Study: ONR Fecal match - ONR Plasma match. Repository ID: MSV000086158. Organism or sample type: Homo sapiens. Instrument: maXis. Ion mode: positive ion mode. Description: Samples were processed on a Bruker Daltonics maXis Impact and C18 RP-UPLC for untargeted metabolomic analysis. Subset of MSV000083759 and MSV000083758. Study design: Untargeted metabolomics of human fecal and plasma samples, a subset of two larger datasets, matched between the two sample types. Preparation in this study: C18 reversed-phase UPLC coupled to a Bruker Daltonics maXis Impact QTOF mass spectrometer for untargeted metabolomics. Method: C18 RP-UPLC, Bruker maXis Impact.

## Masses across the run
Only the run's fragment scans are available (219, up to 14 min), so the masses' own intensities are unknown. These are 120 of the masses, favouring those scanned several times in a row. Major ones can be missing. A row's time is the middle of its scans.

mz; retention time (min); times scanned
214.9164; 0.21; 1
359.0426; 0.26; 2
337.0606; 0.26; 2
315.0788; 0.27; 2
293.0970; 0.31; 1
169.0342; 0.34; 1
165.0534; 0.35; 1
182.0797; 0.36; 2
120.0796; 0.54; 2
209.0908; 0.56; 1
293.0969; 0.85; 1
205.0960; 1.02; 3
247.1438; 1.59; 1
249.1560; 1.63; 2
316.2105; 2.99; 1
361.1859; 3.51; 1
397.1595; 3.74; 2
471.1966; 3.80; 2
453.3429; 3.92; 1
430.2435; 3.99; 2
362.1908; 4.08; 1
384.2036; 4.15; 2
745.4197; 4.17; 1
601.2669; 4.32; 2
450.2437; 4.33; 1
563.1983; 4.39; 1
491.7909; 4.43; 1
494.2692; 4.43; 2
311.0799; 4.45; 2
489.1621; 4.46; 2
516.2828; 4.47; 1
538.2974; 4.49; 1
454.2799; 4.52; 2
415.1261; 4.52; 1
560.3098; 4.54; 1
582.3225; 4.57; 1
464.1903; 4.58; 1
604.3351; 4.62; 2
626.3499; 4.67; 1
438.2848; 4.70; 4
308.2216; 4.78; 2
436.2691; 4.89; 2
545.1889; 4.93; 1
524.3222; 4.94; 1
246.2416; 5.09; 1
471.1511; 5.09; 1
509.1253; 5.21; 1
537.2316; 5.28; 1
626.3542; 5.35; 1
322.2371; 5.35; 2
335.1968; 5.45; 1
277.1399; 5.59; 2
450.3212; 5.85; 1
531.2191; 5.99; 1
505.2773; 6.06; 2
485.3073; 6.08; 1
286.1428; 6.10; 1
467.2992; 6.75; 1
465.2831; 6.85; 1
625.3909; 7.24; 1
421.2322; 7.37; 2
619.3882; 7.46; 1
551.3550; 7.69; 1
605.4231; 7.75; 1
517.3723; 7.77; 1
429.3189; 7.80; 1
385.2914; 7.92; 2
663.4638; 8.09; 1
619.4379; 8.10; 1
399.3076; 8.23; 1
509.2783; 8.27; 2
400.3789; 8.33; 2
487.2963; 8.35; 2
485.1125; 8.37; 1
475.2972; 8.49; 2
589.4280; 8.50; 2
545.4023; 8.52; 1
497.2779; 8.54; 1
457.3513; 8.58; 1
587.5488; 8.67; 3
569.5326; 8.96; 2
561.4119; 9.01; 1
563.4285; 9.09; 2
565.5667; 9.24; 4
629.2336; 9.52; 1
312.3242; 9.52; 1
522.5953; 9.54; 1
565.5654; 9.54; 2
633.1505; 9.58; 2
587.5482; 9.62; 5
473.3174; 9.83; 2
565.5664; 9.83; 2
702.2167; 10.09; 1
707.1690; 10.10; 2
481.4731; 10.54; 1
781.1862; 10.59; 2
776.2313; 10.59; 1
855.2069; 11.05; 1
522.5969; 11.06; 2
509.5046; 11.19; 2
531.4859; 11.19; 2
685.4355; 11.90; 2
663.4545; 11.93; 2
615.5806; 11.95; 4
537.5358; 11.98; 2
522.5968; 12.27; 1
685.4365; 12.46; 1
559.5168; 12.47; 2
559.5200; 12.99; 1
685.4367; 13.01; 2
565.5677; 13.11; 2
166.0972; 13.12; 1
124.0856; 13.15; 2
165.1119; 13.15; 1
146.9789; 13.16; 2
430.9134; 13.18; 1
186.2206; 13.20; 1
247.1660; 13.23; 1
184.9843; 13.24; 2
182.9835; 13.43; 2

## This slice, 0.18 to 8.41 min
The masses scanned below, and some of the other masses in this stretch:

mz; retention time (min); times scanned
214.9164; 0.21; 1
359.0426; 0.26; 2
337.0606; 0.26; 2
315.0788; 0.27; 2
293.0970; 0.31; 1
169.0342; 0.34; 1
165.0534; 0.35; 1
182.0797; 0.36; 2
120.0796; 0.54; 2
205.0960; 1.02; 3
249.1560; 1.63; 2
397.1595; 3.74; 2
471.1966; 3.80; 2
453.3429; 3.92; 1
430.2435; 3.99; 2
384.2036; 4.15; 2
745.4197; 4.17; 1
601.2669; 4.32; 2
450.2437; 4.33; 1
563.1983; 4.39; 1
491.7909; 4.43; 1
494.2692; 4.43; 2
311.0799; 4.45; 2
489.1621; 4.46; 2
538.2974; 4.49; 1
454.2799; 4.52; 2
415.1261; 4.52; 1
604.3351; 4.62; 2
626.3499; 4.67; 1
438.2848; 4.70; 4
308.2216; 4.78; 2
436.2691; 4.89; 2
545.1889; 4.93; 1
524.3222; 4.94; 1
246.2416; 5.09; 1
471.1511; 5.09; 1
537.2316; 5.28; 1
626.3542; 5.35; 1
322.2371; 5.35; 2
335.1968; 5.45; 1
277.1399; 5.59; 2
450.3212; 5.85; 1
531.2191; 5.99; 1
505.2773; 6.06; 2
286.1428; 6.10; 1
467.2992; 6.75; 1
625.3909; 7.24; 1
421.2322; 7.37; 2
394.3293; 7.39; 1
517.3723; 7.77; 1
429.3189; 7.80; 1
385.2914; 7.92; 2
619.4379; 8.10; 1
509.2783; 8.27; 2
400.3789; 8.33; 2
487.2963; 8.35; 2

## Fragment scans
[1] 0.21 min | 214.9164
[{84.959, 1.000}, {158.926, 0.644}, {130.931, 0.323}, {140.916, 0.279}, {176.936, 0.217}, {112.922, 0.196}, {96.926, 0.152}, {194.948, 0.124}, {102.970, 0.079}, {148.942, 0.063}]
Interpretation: Likely inorganic or metal-containing ion.

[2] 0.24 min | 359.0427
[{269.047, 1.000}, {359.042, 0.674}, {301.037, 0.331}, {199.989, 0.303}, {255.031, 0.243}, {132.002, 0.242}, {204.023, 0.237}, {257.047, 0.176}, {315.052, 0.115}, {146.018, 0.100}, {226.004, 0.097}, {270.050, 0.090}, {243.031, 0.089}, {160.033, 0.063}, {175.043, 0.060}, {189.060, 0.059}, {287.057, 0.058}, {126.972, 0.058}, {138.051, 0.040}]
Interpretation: Losses from the precursor: CO2 to 315.052. Tentative formulas, best first: C15H11N4O5S+, score 0.11. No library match.

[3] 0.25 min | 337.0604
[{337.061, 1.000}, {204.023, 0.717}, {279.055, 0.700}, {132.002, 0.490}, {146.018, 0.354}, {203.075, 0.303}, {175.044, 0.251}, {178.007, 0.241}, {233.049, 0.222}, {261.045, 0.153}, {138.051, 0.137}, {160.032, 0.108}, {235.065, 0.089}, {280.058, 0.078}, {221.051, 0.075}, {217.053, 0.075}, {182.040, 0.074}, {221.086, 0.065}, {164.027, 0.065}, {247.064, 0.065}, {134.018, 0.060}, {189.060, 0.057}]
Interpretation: Tentative formulas, best first: C13H13N4O5S+, score 0.08. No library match.

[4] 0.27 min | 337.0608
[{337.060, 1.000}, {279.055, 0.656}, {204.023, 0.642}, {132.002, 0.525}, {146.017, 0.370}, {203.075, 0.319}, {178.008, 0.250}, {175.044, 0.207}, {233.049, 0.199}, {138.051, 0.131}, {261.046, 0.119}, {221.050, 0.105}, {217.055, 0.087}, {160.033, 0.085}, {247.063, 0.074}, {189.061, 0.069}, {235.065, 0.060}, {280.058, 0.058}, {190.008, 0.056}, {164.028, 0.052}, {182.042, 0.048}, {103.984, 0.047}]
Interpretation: Tentative formulas, best first: C9H13N4O10+, score 0.08. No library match.

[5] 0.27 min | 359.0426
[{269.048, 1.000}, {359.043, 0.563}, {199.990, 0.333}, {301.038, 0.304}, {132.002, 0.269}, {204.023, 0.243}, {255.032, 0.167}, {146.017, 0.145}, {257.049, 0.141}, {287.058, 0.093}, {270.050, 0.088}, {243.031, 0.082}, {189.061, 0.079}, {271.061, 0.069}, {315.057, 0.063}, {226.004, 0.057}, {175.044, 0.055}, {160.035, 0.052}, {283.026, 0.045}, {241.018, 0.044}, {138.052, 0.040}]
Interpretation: [2M+Na]+ of C5H4N4O3, probably Uric acid, O=c1[nH]c(=O)c2[nH]c(O)nc2[nH]1. Another ion of the same compound would help confirm this.
Peak assignments: 359.043 C10H8N8NaO6+ precursor | 271.061 C8H8N8NaO2+

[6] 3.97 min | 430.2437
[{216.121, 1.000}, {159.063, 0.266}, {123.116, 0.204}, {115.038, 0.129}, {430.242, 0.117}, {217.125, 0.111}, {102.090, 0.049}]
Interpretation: [M+H]+ of C21H35NO8, probably COC(=O)CCC(=O)OCCN1C(C)(C)CC(OC(=O)CCC(=O)OC)CC1(C)C. Likely class: Carboxylic acids and derivatives.
Peak assignments: 430.242 C21H36NO8+ precursor | 216.121 C10H18NO4+ | 159.063 C7H11O4+ from *CCOC(=O)CCC(=O)OC | 123.116 C9H15+ | 115.038 C5H7O3+ from *C(=O)CCC(=O)OC | 102.090 C5H12NO+
Candidates for C21H35NO8 [M+H]+, with the chance of each: COC(=O)CCC(=O)OCCN1C(C)(C)CC(OC(=O)CCC(=O)OC)CC1(C)C (0.78) | something else (0.22)

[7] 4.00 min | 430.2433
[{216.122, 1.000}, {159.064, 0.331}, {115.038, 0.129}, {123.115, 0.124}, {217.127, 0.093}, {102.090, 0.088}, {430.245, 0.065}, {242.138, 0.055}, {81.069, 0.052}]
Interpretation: [M+H]+ of C21H35NO8, probably COC(=O)CCC(=O)OCCN1C(C)(C)CC(OC(=O)CCC(=O)OC)CC1(C)C. Likely class: Carboxylic acids and derivatives.
Peak assignments: 242.138 C12H20NO4+ | 216.122 C10H18NO4+ | 159.064 C7H11O4+ from *CCOC(=O)CCC(=O)OC | 123.115 C9H15+ | 115.038 C5H7O3+ from *C(=O)CCC(=O)OC | 102.090 C5H12NO+ | 81.069 C6H9+
Candidates for C21H35NO8 [M+H]+, with the chance of each: COC(=O)CCC(=O)OCCN1C(C)(C)CC(OC(=O)CCC(=O)OC)CC1(C)C (0.78) | something else (0.22)

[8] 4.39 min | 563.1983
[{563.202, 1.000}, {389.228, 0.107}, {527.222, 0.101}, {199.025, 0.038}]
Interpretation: Best ion formula, uncertain: C27H37ClNaO9+.
Peak assignments: 563.202 C27H37ClNaO9+ precursor | 527.222 C27H36NaO9+

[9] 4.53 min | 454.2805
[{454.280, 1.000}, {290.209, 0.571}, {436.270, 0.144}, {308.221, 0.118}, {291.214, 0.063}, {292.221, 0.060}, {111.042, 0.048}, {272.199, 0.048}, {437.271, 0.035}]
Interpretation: Ion C24H40NO7+, likely [M+H]+ of C24H39NO7; structure open.
Peak assignments: 454.280 C24H40NO7+ precursor | 436.270 C24H38NO6+ | 308.221 C18H30NO3+ | 290.209 C18H28NO2+ | 272.199 C18H26NO+ | 111.042 C6H7O2+

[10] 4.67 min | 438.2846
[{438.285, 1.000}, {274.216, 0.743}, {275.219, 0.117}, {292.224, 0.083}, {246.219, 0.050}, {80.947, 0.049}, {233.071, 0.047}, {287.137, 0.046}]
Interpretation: Best ion formula, uncertain: C24H40NO6+.
Peak assignments: 438.285 C24H40NO6+ precursor | 292.224 C18H30NO2+ | 274.216 C18H28NO+ | 246.219 C17H28N+

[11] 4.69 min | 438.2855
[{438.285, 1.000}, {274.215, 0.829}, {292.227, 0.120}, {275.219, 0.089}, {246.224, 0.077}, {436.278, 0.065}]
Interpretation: Best ion formula, uncertain: C24H40NO6+.
Peak assignments: 292.227 C18H30NO2+ | 274.215 C18H28NO+

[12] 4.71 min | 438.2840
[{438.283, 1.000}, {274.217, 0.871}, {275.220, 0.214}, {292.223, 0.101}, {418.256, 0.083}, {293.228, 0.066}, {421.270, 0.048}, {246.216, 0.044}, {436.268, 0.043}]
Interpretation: Best ion formula, uncertain: C24H40NO6+.
Peak assignments: 438.283 C24H40NO6+ precursor | 293.228 C15H33O5+ | 292.223 C18H30NO2+ | 274.217 C18H28NO+

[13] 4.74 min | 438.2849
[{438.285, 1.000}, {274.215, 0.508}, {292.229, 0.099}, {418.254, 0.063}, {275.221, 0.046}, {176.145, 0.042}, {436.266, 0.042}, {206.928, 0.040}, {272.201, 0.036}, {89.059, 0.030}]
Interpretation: Best ion formula, uncertain: C24H40NO6+.
Peak assignments: 438.285 C24H40NO6+ precursor | 274.215 C18H28NO+ | 272.201 C18H26NO+

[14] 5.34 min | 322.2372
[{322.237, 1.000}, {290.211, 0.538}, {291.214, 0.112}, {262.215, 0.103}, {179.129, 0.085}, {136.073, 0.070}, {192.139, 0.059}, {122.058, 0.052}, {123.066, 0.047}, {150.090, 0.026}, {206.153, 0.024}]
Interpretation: [M+H]+ of C19H31NO3; a weak lead is methyl 12-(5-hydroxy-6-methyl-2-pyridinyl)dodecanoate, COC(=O)CCCCCCCCCCCc1ccc(O)c(C)n1 or something close to it.
Peak assignments: 322.237 C19H32NO3+ precursor | 290.211 C18H28NO2+ | 262.215 C17H28NO+ | 206.153 C13H20NO+ | 150.090 C9H12NO+ | 136.073 C8H10NO+ | 122.058 C7H8NO+
Candidates for C19H31NO3 [M+H]+, with the chance of each: methyl 12-(5-hydroxy-6-methyl-2-pyridinyl)dodecanoate, COC(=O)CCCCCCCCCCCc1ccc(O)c(C)n1 (0.27) | something else (0.73)

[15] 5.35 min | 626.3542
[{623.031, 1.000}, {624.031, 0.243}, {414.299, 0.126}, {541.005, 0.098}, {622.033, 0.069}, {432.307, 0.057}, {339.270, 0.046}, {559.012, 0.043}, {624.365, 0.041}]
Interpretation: Ion C32H52NO11+, likely [M+H]+ of C32H51NO11; structure open. Some main peaks are unassigned, so the spectrum may be mixed.

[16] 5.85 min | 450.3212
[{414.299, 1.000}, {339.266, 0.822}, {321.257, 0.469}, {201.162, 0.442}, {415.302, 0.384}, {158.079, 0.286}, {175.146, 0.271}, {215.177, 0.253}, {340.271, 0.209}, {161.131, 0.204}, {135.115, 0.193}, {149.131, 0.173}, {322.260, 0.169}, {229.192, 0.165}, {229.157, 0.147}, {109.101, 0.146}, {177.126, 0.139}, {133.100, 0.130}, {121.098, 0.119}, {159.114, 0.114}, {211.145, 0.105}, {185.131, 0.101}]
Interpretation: [M+H]+ of C26H43NO5, probably Glycoursodeoxycholic acid, CC(CCC(=O)NCC(=O)O)C1CCC2C3C(O)CC4CC(O)CCC4(C)C3CCC12C. Likely class: Steroids and steroid derivatives.
Peak assignments: 414.299 C26H40NO3+ | 339.266 C24H35O+ | 229.192 C17H25+ | 229.157 C16H21O+ | 215.177 C16H23+ | 211.145 C16H19+ | 201.162 C15H21+ | 185.131 C14H17+ | 177.126 C12H17O+ | 175.146 C13H19+ | 161.131 C12H17+ | 159.114 C12H15+ | 158.079 C7H12NO3+ from *C(C)CCC(=O)NCC(=O)O | 149.131 C11H17+ | 135.115 C10H15+ | 133.100 C10H13+ | 109.101 C8H13+
Candidates for C26H43NO5 [M+H]+, with the chance of each: Glycoursodeoxycholic acid, CC(CCC(=O)NCC(=O)O)C1CCC2C3C(O)CC4CC(O)CCC4(C)C3CCC12C (0.82) | glycodeoxycholic acid, CC(CCC(=O)NCC(=O)O)C1CCC2C3CCC4CC(O)CCC4(C)C3CC(O)C12C (0.03) | something else (0.15)

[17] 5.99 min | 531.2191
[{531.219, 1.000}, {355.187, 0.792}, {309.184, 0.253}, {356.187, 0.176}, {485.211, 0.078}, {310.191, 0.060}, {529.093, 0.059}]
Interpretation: Ion C26H36NaO10+, likely [M+Na]+ of C26H36O10; structure open. A better scan would help confirm this.
Peak assignments: 531.219 C26H36NaO10+ precursor | 485.211 C25H34NaO8+ | 309.184 C21H25O2+

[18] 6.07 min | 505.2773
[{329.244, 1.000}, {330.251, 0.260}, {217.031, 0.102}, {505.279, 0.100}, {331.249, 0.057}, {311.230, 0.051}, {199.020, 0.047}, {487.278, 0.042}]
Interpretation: Ion C26H42NaO8+, likely [M+Na]+ of C26H42O8; structure open.

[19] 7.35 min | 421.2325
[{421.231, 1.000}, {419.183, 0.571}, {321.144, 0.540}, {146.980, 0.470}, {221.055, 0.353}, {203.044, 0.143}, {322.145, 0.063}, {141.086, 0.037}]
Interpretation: Ion C18H39NaO7P+, likely [M+Na]+ of C18H39O7P; structure open. Likely class: Organic phosphoric acids and derivatives.
Peak assignments: 421.231 C18H39NaO7P+ precursor | 321.144 C12H27NaO6P+ | 146.980 C2H5NaO4P+ | 141.086 C6H14NaO2+
Candidates for C18H39O7P [M+Na]+, with the chance of each: Tri(butoxyethyl)phosphate, CCCCOCCOP(=O)(OCCOCCCC)OCCOCCCC (0.17) | something else (0.83)

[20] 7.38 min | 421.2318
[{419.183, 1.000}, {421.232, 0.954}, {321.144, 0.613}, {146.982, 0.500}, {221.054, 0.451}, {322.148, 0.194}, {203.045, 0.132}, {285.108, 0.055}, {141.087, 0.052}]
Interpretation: Ion C18H39NaO7P+, likely [M+Na]+ of C18H39O7P; structure open. Likely class: Organic phosphoric acids and derivatives.
Peak assignments: 421.232 C18H39NaO7P+ precursor | 321.144 C12H27NaO6P+ | 285.108 C10H22O7P+ | 141.087 C6H14NaO2+
Candidates for C18H39O7P [M+Na]+, with the chance of each: Tri(butoxyethyl)phosphate, CCCCOCCOP(=O)(OCCOCCCC)OCCOCCCC (0.16) | something else (0.84)

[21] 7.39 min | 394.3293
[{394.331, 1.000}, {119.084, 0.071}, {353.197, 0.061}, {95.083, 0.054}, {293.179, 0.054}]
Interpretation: Best ion formula, uncertain: C24H44NO3+.
Peak assignments: 394.331 C24H44NO3+ precursor | 119.084 C9H11+ | 95.083 C7H11+

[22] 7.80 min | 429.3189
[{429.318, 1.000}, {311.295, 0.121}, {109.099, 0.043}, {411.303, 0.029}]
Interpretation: Best ion formula, uncertain: C24H45O6+.

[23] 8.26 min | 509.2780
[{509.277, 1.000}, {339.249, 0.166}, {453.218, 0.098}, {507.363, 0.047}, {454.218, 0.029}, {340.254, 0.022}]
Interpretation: Best ion formula, uncertain: C29H43NaO4P+. Another ion of the same compound would help confirm this.

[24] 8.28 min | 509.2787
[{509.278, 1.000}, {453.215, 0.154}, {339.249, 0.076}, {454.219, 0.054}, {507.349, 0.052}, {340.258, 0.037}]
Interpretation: [M+Na]+ of C29H43O4P; best candidate, uncertain: CC(C)(C)c1cc2c(c(C(C)(C)C)c1)OP(=O)(O)Oc1c(cc(C(C)(C)C)cc1C(C)(C)C)C2. Another ion of the same compound would help confirm this.
Peak assignments: 509.278 C29H43NaO4P+ precursor | 453.215 C25H35NaO4P+

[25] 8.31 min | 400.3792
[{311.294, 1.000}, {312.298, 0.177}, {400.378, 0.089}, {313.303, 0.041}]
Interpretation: Best ion formula, uncertain: C24H50NO3+.
Peak assignments: 400.378 C24H50NO3+ precursor | 311.294 C20H39O2+
Candidates for C24H50NO3 [M]+, with the chance of each: 2-hydroxyethyl-dimethyl-(2-octadecanoyloxyethyl)azanium, CCCCCCCCCCCCCCCCCC(=O)OCC[N+](C)(C)CCO (0.45) | something else (0.55)

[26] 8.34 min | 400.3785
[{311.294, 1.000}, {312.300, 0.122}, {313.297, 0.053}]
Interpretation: [M]+ of C24H50NO3; a weak lead is 2-hydroxyethyl-dimethyl-(2-octadecanoyloxyethyl)azanium, CCCCCCCCCCCCCCCCCC(=O)OCC[N+](C)(C)CCO or something close to it.
Peak assignments: 311.294 C20H39O2+

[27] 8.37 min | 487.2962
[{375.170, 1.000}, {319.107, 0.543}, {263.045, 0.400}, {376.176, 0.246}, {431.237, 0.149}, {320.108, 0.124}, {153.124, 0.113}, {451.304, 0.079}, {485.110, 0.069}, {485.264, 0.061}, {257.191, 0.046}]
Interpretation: [M+H]+ of C29H43O4P; best candidate, uncertain: CC(C)(C)c1cc2c(c(C(C)(C)C)c1)OP(=O)(O)Oc1c(cc(C(C)(C)C)cc1C(C)(C)C)C2. Likely class: Organic phosphoric acids and derivatives.
Peak assignments: 375.170 C21H28O4P+ | 319.107 C17H20O4P+
Candidates for C29H43O4P [M+H]+, with the chance of each: CC(C)(C)c1cc2c(c(C(C)(C)C)c1)OP(=O)(O)Oc1c(cc(C(C)(C)C)cc1C(C)(C)C)C2 (0.58) | something else (0.42)

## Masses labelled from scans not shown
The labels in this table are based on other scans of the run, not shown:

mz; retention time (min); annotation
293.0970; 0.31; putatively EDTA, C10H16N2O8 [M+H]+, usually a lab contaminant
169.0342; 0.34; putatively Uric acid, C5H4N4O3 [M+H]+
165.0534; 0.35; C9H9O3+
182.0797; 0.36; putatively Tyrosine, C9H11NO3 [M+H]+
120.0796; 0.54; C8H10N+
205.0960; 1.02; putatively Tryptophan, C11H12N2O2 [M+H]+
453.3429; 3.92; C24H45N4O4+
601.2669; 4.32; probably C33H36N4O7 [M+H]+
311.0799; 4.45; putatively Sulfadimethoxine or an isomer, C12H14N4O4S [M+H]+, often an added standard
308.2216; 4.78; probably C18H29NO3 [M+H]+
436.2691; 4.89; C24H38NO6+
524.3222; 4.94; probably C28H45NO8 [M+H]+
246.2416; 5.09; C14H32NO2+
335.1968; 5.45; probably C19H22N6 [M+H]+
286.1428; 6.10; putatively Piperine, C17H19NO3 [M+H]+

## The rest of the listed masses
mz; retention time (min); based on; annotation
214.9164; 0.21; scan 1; probably an inorganic or metal-containing ion
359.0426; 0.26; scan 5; likely Uric acid, C5H4N4O3 [2M+Na]+
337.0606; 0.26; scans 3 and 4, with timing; probably [M+2Na-H]+ of the molecule that gives 293.0970 (putatively EDTA), usually a lab contaminant
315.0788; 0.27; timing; probably [M+Na]+ of the molecule that gives 293.0970 (putatively EDTA), usually a lab contaminant
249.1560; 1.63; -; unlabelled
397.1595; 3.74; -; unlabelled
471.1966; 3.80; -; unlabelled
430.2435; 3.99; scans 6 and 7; likely COC(=O)CCC(=O)OCCN1C(C)(C)CC(OC(=O)CCC(=O)OC)CC1(C)C, C21H35NO8 [M+H]+, usually a lab contaminant
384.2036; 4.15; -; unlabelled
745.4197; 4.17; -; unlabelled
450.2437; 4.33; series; probably a PEG-type polymer or detergent, in a series with steps of C2H4O
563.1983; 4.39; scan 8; tentatively C27H37ClNaO9+
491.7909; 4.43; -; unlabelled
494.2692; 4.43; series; probably a PEG-type polymer or detergent, in a series with steps of C2H4O
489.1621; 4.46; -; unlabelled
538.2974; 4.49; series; probably a PEG-type polymer or detergent, in a series with steps of C2H4O
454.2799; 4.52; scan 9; probably C24H39NO7 [M+H]+
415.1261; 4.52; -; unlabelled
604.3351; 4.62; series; probably a PEG-type polymer or detergent, in a series with steps of C2H4O
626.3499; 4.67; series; probably a PEG-type polymer or detergent, in a series with steps of C2H4O
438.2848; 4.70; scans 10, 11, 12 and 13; tentatively C24H40NO6+
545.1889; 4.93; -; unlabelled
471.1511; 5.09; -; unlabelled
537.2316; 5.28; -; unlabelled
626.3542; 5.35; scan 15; probably C32H51NO11 [M+H]+ (the spectrum may be mixed)
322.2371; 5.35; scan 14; tentatively methyl 12-(5-hydroxy-6-methyl-2-pyridinyl)dodecanoate or an isomer, C19H31NO3 [M+H]+
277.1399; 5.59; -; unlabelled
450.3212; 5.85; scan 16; likely Glycoursodeoxycholic acid, C26H43NO5 [M+H]+
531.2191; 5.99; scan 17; probably C26H36O10 [M+Na]+
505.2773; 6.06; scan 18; probably C26H42O8 [M+Na]+
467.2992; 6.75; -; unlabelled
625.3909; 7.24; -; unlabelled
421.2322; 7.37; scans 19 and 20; probably C18H39O7P [M+Na]+
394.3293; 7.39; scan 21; tentatively C24H44NO3+
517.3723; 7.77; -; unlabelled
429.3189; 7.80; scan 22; tentatively C24H45O6+
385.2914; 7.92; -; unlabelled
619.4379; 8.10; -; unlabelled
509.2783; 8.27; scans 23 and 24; tentatively CC(C)(C)c1cc2c(c(C(C)(C)C)c1)OP(=O)(O)Oc1c(cc(C(C)(C)C)cc1C(C)(C)C)C2, C29H43O4P [M+Na]+, usually a lab contaminant
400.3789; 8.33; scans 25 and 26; tentatively 2-hydroxyethyl-dimethyl-(2-octadecanoyloxyethyl)azanium or an isomer, C24H50NO3 [M]+, usually a lab contaminant
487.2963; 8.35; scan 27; tentatively CC(C)(C)c1cc2c(c(C(C)(C)C)c1)OP(=O)(O)Oc1c(cc(C(C)(C)C)cc1C(C)(C)C)C2, C29H43O4P [M+H]+, usually a lab contaminant

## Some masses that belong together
- At 0.31 min, 3 masses probably come from one molecule, putatively EDTA (C10H16N2O8), usually a lab contaminant: 293.0970 [M+H]+, 315.0788 [M+Na]+ and 337.0606 [M+2Na-H]+.